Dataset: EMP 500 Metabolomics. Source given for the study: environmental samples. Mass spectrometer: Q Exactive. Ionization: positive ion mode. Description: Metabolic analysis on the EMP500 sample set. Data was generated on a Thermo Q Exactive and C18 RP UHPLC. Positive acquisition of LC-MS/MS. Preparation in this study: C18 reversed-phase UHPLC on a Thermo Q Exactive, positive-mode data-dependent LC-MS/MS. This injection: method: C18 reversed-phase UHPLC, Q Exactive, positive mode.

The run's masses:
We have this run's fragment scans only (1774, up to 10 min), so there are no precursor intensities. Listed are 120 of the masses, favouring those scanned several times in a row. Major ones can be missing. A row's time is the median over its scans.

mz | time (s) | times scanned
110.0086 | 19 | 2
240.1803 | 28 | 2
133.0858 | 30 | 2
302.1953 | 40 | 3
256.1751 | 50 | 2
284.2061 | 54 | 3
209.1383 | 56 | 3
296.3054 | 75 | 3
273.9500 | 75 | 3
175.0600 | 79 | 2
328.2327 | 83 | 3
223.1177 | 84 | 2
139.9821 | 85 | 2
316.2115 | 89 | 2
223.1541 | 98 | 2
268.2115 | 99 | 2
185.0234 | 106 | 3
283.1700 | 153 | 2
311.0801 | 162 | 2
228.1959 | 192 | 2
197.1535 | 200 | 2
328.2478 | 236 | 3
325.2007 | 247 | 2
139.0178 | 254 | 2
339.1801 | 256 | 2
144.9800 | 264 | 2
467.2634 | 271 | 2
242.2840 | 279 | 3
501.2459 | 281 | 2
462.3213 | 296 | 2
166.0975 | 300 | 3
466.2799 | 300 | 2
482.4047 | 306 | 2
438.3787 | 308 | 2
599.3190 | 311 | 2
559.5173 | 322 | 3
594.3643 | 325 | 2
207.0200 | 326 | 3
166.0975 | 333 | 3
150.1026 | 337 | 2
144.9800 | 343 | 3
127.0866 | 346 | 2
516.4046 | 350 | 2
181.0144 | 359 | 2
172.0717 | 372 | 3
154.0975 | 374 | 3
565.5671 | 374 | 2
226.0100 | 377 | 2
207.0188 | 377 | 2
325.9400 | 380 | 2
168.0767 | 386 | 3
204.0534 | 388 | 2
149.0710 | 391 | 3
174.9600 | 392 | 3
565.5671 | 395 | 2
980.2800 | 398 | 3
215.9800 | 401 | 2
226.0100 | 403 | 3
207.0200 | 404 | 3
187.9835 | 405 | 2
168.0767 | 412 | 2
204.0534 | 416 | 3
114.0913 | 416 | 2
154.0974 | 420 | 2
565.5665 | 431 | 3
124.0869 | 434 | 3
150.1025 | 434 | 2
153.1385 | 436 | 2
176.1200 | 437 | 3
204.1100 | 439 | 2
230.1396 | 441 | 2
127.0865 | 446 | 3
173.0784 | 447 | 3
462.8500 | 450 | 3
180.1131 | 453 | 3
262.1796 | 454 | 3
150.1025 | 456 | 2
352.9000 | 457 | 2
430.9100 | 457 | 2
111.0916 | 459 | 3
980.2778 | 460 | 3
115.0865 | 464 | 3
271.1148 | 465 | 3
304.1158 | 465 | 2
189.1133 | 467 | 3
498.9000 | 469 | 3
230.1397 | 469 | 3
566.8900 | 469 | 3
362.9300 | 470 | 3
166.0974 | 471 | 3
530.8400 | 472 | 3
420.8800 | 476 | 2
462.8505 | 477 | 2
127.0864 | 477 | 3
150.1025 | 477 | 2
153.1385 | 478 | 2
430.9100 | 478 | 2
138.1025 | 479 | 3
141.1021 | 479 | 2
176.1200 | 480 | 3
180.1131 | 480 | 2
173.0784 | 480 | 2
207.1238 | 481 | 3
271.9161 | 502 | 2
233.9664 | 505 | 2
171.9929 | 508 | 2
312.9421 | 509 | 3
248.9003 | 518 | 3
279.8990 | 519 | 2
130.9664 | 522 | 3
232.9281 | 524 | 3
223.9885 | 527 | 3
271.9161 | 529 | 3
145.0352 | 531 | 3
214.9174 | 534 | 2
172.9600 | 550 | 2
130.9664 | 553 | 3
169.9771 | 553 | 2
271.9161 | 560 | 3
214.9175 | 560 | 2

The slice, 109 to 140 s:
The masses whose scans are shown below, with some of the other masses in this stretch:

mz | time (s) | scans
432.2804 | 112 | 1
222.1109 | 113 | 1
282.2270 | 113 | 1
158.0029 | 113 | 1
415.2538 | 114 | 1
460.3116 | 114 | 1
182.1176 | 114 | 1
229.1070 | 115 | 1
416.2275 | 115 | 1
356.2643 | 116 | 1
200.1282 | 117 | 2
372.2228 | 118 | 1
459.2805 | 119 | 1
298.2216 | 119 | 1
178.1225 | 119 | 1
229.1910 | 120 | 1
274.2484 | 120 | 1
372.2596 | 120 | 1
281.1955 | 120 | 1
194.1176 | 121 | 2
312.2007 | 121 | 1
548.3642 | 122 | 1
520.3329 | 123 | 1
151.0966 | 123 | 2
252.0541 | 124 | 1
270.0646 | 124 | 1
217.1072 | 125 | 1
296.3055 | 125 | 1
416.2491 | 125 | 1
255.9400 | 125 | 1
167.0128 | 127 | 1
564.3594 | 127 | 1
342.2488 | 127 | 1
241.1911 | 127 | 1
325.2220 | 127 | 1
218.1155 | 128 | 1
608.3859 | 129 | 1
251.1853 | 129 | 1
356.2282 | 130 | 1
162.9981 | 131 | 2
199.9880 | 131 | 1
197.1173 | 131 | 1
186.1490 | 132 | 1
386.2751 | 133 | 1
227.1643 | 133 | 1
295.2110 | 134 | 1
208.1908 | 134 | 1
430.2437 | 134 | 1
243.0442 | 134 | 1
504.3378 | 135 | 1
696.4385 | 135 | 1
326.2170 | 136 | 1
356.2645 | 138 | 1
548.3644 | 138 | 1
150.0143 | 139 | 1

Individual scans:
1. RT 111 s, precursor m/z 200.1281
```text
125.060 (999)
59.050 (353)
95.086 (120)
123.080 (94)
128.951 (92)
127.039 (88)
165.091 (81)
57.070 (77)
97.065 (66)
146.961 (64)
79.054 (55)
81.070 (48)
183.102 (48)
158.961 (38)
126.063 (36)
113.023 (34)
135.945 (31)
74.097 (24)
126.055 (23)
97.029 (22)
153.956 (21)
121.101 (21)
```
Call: C10H18NO3+; most likely C10H14O3 as [M+NH4]+. No structure assigned. (p = 0.96).
Assigned peaks:
  57.070 C4H9+ (C6H9NO3 lost)
  59.050 C3H7O+ (C7H11NO2 lost)
  79.054 C6H7+ (C4H11NO3 lost)
  81.070 C6H9+ (C4H9NO3 lost)
  95.086 C7H11+ (C3H7NO3 lost)
  97.065 C6H9O+ (C4H9NO2 lost)
  123.080 C8H11O+ (C2H7NO2 lost)
  125.060 C7H9O2+ (C3H9NO lost)
  127.039 C6H7O3+ (C4H11N lost)
  165.091 C10H13O2+ (H2O + NH3 lost)
  183.102 C10H15O3+ (NH3 lost)

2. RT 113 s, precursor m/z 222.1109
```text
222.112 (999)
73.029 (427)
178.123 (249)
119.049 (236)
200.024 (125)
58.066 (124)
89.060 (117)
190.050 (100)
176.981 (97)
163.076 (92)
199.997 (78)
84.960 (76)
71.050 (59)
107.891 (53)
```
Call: Ion formula C10H17NNaO3+; adduct and structure open. This ion alone may not settle the call. (p = 0.93).
Assigned peaks:
  58.066 C3H8N+ (C7H9NaO3 lost)
  71.050 C4H7O+ (C6H10NNaO2 lost)
  73.029 C3H5O2+ (C7H12NNaO lost)
  89.060 C4H9O2+ (C6H8NNaO lost)
  119.049 C8H7O+
  163.076 C10H11O2+
  222.112 C10H17NNaO3+ precursor

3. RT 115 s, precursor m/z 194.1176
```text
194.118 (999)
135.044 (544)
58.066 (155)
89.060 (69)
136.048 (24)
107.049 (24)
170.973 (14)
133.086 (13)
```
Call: Ion formula C11H16NO2+; adduct and structure open. Possibly formed in the source. (p = 1.00).
Assigned peaks:
  58.066 C3H8N+ (C8H8O2 lost)
  107.049 C7H7O+ (C4H9NO lost)
  135.044 C8H7O2+ (C3H9N lost)
  194.118 C11H16NO2+ precursor

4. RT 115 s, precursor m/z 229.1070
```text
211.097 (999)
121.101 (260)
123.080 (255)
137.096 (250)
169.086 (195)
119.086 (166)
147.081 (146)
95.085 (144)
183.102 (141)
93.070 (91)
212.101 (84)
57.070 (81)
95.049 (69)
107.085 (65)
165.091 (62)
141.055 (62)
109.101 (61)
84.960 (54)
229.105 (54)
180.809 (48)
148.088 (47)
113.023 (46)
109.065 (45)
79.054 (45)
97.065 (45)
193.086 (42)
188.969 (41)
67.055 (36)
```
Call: C11H17O5+; most likely C11H16O5 as [M+H]+. No structure assigned. (p = 0.94).
Assigned peaks:
  57.070 C4H9+ (C7H8O5 lost)
  79.054 C6H7+ (C5H10O5 lost)
  93.070 C7H9+ (C4H8O5 lost)
  95.049 C6H7O+ (C5H10O4 lost)
  95.085 C7H11+ (C4H6O5 lost)
  97.065 C6H9O+ (C5H8O4 lost)
  107.085 C8H11+ (C3H6O5 lost)
  109.065 C7H9O+ (C4H8O4 lost)
  109.101 C8H13+ (C3H4O5 lost)
  113.023 C5H5O3+ (C6H12O2 lost)
  119.086 C9H11+ (C2H6O5 lost)
  121.101 C9H13+ (C2H4O5 lost)
  123.080 C8H11O+ (C3H6O4 lost)
  137.096 C9H13O+ (C2H4O4 lost)
  141.055 C7H9O3+ (C4H8O2 lost)
  147.081 C10H11O+
  165.091 C10H13O2+ (CH2O2 + H2O lost)
  169.086 C9H13O3+ (C2H4O2 lost)
  183.102 C10H15O3+ (CH2O2 lost)
  193.086 C11H13O3+ (2 H2O lost)
  211.097 C11H15O4+ (H2O lost)
  229.105 C11H17O5+ precursor

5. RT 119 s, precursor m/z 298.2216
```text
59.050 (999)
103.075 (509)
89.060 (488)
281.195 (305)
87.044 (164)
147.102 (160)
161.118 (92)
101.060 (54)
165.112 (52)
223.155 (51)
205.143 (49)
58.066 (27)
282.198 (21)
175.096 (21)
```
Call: C13H32NO6+; most likely C13H28O6 as [M+NH4]+. No structure assigned. (p = 1.00).
Chance of each structure for C13H28O6 [M+NH4]+:
  COCCOCCCOCCOCCOCCOC (in silico) 0.09
  OCCCOCCCOCCCOCCOCCO (in silico) 0.03
  none of these 0.88
Assigned peaks:
  59.050 C3H7O+
  87.044 C4H7O2+
  89.060 C4H9O2+
  101.060 C5H9O2+
  103.075 C5H11O2+
  147.102 C7H15O3+
  161.118 C8H17O3+
  165.112 C7H17O4+ (C6H15NO2 lost)
  205.143 C10H21O4+
  223.155 C10H23O5+ (C3H9NO lost)
  281.195 C13H29O6+ (NH3 lost)

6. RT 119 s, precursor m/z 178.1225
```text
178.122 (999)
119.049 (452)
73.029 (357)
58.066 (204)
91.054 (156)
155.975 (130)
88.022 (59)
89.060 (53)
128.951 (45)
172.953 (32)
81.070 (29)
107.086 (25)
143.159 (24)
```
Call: Ion formula C11H16NO+; adduct and structure open. (p = 1.00).
Chance of each structure for C11H16NO [M]+:
  trimethyl(phenacyl)azanium, C[N+](C)(C)CC(=O)c1ccccc1 0.40
  (2-formylphenyl)methyl-trimethylazanium, C[N+](C)(C)Cc1ccccc1C=O 0.14
  (3-formylphenyl)methyl-trimethylazanium, C[N+](C)(C)Cc1cccc(C=O)c1 0.10
  (4-formylphenyl)methyl-trimethylazanium, C[N+](C)(C)Cc1ccc(C=O)cc1 0.03
  none of these 0.33
Assigned peaks:
  58.066 C3H8N+ (C8H8O lost)
  81.070 C6H9+ (C5H7NO lost)
  91.054 C7H7+ (C4H9NO lost)
  107.086 C8H11+ (C3H5NO lost)
  119.049 C8H7O+ (C3H9N lost)
  178.122 C11H16NO+ precursor

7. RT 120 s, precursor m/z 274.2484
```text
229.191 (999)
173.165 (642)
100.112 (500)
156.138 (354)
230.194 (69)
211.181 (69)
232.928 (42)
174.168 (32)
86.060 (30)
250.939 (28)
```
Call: C14H32N3O2+; most likely C14H28N2O2 as [M+NH4]+. No structure assigned. (p = 0.93).
Assigned peaks:
  100.112 C6H14N+ (C8H18N2O2 lost)
  156.138 C9H18NO+ (C5H14N2O lost)
  173.165 C9H21N2O+ (C5H11NO lost)
  211.181 C12H23N2O+
  229.191 C12H25N2O2+ (C2H7N lost)

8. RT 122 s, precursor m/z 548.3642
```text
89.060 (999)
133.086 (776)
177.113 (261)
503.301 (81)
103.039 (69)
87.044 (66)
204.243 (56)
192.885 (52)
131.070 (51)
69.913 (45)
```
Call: C24H54NO12+; most likely C24H50O12 as [M+NH4]+. No structure assigned. (p = 0.93).
Chance of each structure for C24H50O12 [M+NH4]+:
  CCOCCOCCOCCOCCOCCOCCOCCOCCOCCOCCOCCO (in silico) 0.13
  none of these 0.87
Assigned peaks:
  87.044 C4H7O2+
  89.060 C4H9O2+
  103.039 C4H7O3+
  131.070 C6H11O3+
  133.086 C6H13O3+
  177.113 C8H17O4+

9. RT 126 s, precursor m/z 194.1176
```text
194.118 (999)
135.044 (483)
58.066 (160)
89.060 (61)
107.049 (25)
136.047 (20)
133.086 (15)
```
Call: C11H16NO2+; most likely C11H16NO2 as [M]+. No structure assigned. (p = 0.87).
Chance of each structure for C11H16NO2 [M]+:
  (4-carboxyphenyl)methyl-trimethylazanium, C[N+](C)(C)Cc1ccc(C(=O)O)cc1 0.57
  (3-carboxyphenyl)methyl-trimethylazanium, C[N+](C)(C)Cc1cccc(C(=O)O)c1 0.06
  none of these 0.37
Assigned peaks:
  58.066 C3H8N+ (C8H8O2 lost)
  107.049 C7H7O+ (C4H9NO lost)
  135.044 C8H7O2+ (C3H9N lost)
  194.118 C11H16NO2+ precursor

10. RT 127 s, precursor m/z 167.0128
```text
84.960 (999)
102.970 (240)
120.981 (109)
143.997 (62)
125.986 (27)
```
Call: Likely inorganic or metal-containing ion. (p = 0.80)

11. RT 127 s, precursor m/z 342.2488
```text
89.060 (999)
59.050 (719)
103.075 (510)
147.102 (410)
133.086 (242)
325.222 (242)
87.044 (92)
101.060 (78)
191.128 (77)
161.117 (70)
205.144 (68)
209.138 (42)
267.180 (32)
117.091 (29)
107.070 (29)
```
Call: C15H36NO7+; most likely C15H32O7 as [M+NH4]+. No structure assigned. (p = 1.00).
Chance of each structure for C15H32O7 [M+NH4]+:
  CCOCCOCCOCCOCCOCCOCCOC 0.11
  COCCOCCCOCCOCCOCCOCCOC (in silico) 0.08
  OCCCOCCCOCCCOCCOCCOCCO (in silico) 0.03
  none of these 0.78
Assigned peaks:
  59.050 C3H7O+
  87.044 C4H7O2+
  89.060 C4H9O2+
  101.060 C5H9O2+
  103.075 C5H11O2+
  133.086 C6H13O3+
  147.102 C7H15O3+
  161.117 C8H17O3+
  209.138 C9H21O5+ (C6H15NO2 lost)
  325.222 C15H33O7+ (NH3 lost)

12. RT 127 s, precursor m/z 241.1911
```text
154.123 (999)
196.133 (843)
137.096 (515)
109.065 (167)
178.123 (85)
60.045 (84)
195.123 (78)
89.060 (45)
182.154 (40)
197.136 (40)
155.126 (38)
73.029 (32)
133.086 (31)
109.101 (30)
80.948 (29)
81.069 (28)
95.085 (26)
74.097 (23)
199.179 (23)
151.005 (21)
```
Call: C13H25N2O2+; most likely C13H24N2O2 as [M+H]+. No structure assigned. (p = 0.81).
Assigned peaks:
  60.045 C2H6NO+ (C11H19NO lost)
  109.065 C7H9O+ (C6H16N2O lost)
  137.096 C9H13O+ (C4H12N2O lost)
  154.123 C9H16NO+ (C4H9NO lost)
  178.123 C11H16NO+
  196.133 C11H18NO2+ (C2H7N lost)

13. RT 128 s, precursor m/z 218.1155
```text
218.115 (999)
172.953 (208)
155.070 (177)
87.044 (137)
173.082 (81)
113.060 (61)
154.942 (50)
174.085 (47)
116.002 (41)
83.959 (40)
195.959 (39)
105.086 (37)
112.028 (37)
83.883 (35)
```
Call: Tentative composition C11H17NNaO2+. A better scan would help confirm this.

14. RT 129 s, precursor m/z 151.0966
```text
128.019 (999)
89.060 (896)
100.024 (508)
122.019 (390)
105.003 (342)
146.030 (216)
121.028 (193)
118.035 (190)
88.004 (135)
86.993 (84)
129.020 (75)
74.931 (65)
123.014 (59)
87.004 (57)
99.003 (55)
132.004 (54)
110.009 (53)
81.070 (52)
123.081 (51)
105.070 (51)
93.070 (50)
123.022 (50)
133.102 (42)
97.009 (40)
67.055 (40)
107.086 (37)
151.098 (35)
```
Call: C6H15O4+; most likely C6H14O4 as [M+H]+. No structure assigned. Some main peaks are unassigned, so the spectrum may be mixed.

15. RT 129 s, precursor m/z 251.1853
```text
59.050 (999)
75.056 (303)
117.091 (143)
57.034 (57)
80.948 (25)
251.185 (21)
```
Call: [M+H]+ of C12H26O5; best candidate, uncertain: Tetrapropylene glycol, CC(O)COC(C)COC(C)COC(C)CO. (p = 0.51).
Chance of each structure for C12H26O5 [M+H]+:
  Tetrapropylene glycol, CC(O)COC(C)COC(C)COC(C)CO 0.51
  CC(O)COCC(C)OC(C)COCC(C)O 0.07
  1-[2-[2-(2-hydroxypropoxy)propoxy]propoxy]propan-2-ol, CC(O)COCC(C)OCC(C)OCC(C)O 0.06
  3-[3-[3-(3-hydroxypropoxy)propoxy]propoxy]propan-1-ol, OCCCOCCCOCCCOCCCO 0.04
  none of these 0.32
Assigned peaks:
  57.034 C3H5O+
  59.050 C3H7O+ (C9H20O4 lost)
  117.091 C6H13O2+ (C6H14O3 lost)
  251.185 C12H27O5+ precursor

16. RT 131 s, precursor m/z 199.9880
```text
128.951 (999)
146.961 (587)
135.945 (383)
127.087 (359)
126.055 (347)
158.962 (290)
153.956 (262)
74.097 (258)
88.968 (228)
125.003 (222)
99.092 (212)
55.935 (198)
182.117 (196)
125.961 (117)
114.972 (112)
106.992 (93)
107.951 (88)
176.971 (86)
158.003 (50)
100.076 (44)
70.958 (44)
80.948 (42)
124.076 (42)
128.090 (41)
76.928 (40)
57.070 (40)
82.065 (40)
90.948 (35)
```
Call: Likely inorganic or metal-containing ion. (p = 0.80)

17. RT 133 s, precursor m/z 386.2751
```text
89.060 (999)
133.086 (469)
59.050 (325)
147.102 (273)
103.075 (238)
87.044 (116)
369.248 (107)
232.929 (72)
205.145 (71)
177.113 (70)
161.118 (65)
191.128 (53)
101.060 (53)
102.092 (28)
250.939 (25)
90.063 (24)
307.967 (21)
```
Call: C17H40NO8+; most likely C17H36O8 as [M+NH4]+. No structure assigned. (p = 0.99).
Assigned peaks:
  59.050 C3H7O+
  87.044 C4H7O2+
  89.060 C4H9O2+
  101.060 C5H9O2+
  103.075 C5H11O2+
  133.086 C6H13O3+
  147.102 C7H15O3+
  161.118 C8H17O3+
  191.128 C9H19O4+
  205.145 C10H21O4+
  369.248 C17H37O8+ (NH3 lost)

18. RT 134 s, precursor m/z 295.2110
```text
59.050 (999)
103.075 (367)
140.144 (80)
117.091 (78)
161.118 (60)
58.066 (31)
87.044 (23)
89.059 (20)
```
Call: C14H31O6+; most likely C14H30O6 as [M+H]+. No structure assigned. (p = 0.98).
Chance of each structure for C14H30O6 [M+H]+:
  COCCOCCCOCCCOCCOCCOC (in silico) 0.08
  CC(O)COCC(C)OCCOC(C)COCC(C)O 0.06
  CC(O)COC(C)COCCOCC(C)OCC(C)O 0.05
  OCCCOCCCOCCCOCCOCCCO (in silico) 0.03
  none of these 0.78
Assigned peaks:
  59.050 C3H7O+
  103.075 C5H11O2+ (C9H20O4 lost)
  117.091 C6H13O2+ (C8H18O4 lost)
  161.118 C8H17O3+ (C6H14O3 lost)

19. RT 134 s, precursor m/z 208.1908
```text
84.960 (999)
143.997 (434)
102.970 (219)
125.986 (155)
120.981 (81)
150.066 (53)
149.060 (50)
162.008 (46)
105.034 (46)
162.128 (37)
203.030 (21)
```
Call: Tentative composition C10H26NO3+. This spectrum alone may not be enough to confirm it. Some main peaks are unassigned, so the spectrum may be mixed.

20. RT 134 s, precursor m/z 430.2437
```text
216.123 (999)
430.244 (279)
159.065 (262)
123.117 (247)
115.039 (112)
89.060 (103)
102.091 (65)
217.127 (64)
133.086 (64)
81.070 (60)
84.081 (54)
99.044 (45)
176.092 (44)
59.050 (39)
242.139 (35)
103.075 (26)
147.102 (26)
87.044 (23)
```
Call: [M+H]+ of C21H35NO8, probably COC(=O)CCC(=O)OCCN1C(C)(C)CC(OC(=O)CCC(=O)OC)CC1(C)C. (p = 0.77).
Chance of each structure for C21H35NO8 [M+H]+:
  COC(=O)CCC(=O)OCCN1C(C)(C)CC(OC(=O)CCC(=O)OC)CC1(C)C 0.77
  none of these 0.23
Assigned peaks:
  81.070 C6H9+
  84.081 C5H10N+ tetrahydropyridinium (piperidine type)
  89.060 C4H9O2+ (*CCC(=O)OC)
  99.044 C5H7O2+
  102.091 C5H12NO+
  115.039 C5H7O3+ (*C(=O)CCC(=O)OC)
  123.117 C9H15+
  133.086 C6H13O3+
  159.065 C7H11O4+ (*CCOC(=O)CCC(=O)OC)
  176.092 C7H14NO4+
  216.123 C10H18NO4+
  430.244 C21H36NO8+ precursor

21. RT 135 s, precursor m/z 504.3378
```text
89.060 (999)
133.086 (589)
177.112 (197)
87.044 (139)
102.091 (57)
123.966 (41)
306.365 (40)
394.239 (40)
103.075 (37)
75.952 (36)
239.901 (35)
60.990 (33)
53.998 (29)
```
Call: [M+NH4]+ of C22H46O11; best candidate, uncertain: CCOCCOCCOCCOCCOCCOCCOCCOCCOCCOCCO. (p = 0.61). Class: Organooxygen compounds.
Chance of each structure for C22H46O11 [M+NH4]+:
  CCOCCOCCOCCOCCOCCOCCOCCOCCOCCOCCO 0.61
  OCCOCCOCCOCCOCCCCOCCOCCOCCOCCOCCO 0.03
  none of these 0.36
Assigned peaks:
  87.044 C4H7O2+
  89.060 C4H9O2+
  133.086 C6H13O3+
  177.112 C8H17O4+

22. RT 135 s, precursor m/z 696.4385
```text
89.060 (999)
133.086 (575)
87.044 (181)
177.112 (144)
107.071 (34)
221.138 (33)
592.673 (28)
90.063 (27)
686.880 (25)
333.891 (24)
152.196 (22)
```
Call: [M+NH4]+ of C30H62O16, probably HO-PEG15-OH, OCCOCCOCCOCCOCCOCCOCCOCCOCCOCCOCCOCCOCCOCCOCCO. (p = 0.89). Class: Organooxygen compounds.
Chance of each structure for C30H62O16 [M+NH4]+:
  HO-PEG15-OH, OCCOCCOCCOCCOCCOCCOCCOCCOCCOCCOCCOCCOCCOCCOCCO 0.89
  none of these 0.11
Assigned peaks:
  87.044 C4H7O2+
  89.060 C4H9O2+ (*CCOCCO)
  133.086 C6H13O3+ (*CCOCCOCCO)
  177.112 C8H17O4+ (*CCOCCOCCOCCO)

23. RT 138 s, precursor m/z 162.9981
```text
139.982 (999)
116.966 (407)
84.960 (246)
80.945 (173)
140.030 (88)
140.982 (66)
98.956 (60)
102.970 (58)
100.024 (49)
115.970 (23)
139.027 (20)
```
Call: Likely inorganic or metal-containing ion. A better scan would help confirm this. (p = 0.78)

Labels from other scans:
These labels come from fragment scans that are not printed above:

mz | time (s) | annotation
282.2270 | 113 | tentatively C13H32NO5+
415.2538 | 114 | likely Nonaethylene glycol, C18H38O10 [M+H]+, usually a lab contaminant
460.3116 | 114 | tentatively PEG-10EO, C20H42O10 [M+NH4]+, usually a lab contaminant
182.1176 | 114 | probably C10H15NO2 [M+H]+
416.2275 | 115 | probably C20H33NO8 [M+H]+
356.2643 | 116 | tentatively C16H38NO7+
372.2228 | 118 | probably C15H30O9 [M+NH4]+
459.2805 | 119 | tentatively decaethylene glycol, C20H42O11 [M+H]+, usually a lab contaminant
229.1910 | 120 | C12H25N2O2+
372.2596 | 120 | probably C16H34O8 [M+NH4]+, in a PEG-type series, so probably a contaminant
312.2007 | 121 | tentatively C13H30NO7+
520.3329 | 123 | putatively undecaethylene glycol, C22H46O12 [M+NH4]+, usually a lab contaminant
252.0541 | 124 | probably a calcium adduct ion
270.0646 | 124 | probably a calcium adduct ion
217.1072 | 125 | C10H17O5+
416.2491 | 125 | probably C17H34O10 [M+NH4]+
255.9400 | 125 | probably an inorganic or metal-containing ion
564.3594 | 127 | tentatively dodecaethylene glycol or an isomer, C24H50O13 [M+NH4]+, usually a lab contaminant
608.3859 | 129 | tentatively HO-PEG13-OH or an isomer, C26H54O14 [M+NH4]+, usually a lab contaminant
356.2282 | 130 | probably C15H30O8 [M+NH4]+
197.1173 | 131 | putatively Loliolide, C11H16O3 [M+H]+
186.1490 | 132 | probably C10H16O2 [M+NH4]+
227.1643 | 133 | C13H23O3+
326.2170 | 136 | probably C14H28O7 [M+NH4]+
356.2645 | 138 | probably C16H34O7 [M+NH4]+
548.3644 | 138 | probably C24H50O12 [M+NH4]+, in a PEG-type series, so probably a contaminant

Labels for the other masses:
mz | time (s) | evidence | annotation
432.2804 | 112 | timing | probably [M+NH4]+ of the molecule that gives 415.2538 (likely Nonaethylene glycol), usually a lab contaminant
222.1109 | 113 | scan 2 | probably C10H17NNaO3+
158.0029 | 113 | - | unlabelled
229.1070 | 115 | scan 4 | probably C11H16O5 [M+H]+
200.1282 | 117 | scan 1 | probably C10H14O3 [M+NH4]+
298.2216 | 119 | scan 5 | probably C13H28O6 [M+NH4]+, in a PEG-type series, so probably a contaminant
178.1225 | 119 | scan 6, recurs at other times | C11H16NO+ (perhaps background, or a peak's tail)
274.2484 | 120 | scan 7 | probably C14H28N2O2 [M+NH4]+
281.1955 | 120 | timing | probably [M+H]+ of the molecule that gives 298.2216 (C13H28O6), in a PEG-type series, so probably a contaminant
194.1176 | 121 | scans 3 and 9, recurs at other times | probably C11H16NO2 [M]+ (perhaps background, or a peak's tail)
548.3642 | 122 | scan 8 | probably C24H50O12 [M+NH4]+, in a PEG-type series, so probably a contaminant
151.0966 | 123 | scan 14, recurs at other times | probably C6H14O4 [M+H]+ (the spectrum may be mixed) (perhaps background, or a peak's tail)
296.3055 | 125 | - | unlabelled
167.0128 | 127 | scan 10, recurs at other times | probably an inorganic or metal-containing ion (perhaps background, or a peak's tail)
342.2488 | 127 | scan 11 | probably C15H32O7 [M+NH4]+, in a PEG-type series, so probably a contaminant
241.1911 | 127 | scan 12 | probably C13H24N2O2 [M+H]+
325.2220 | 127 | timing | probably [M+H]+ of the molecule that gives 342.2488 (C15H32O7), in a PEG-type series, so probably a contaminant
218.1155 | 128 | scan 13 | tentatively C11H17NNaO2+
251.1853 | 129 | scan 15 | tentatively Tetrapropylene glycol, C12H26O5 [M+H]+, usually a lab contaminant
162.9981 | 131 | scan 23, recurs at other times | probably an inorganic or metal-containing ion (perhaps background, or a peak's tail)
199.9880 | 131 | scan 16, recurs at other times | probably an inorganic or metal-containing ion (perhaps background, or a peak's tail)
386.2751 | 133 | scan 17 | probably C17H36O8 [M+NH4]+, in a PEG-type series, so probably a contaminant
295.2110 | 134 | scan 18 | probably C14H30O6 [M+H]+
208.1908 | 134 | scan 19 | tentatively C10H26NO3+ (the spectrum may be mixed)
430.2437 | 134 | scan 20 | likely COC(=O)CCC(=O)OCCN1C(C)(C)CC(OC(=O)CCC(=O)OC)CC1(C)C, C21H35NO8 [M+H]+, usually a lab contaminant
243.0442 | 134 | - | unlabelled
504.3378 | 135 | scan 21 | tentatively CCOCCOCCOCCOCCOCCOCCOCCOCCOCCOCCO, C22H46O11 [M+NH4]+, usually a lab contaminant
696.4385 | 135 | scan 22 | likely HO-PEG15-OH, C30H62O16 [M+NH4]+, usually a lab contaminant
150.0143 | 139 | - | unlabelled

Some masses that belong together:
- At 114 s, 2 masses probably come from one molecule, likely Nonaethylene glycol (C18H38O10), usually a lab contaminant: 415.2538 [M+H]+ and 432.2804 [M+NH4]+.
- At 119 s, 2 masses probably come from one molecule, C13H28O6, in a PEG-type series, so probably a contaminant: 298.2216 [M+NH4]+ and 281.1955 [M+H]+.
- At 127 s, 2 masses probably come from one molecule, C15H32O7, in a PEG-type series, so probably a contaminant: 342.2488 [M+NH4]+ and 325.2220 [M+H]+.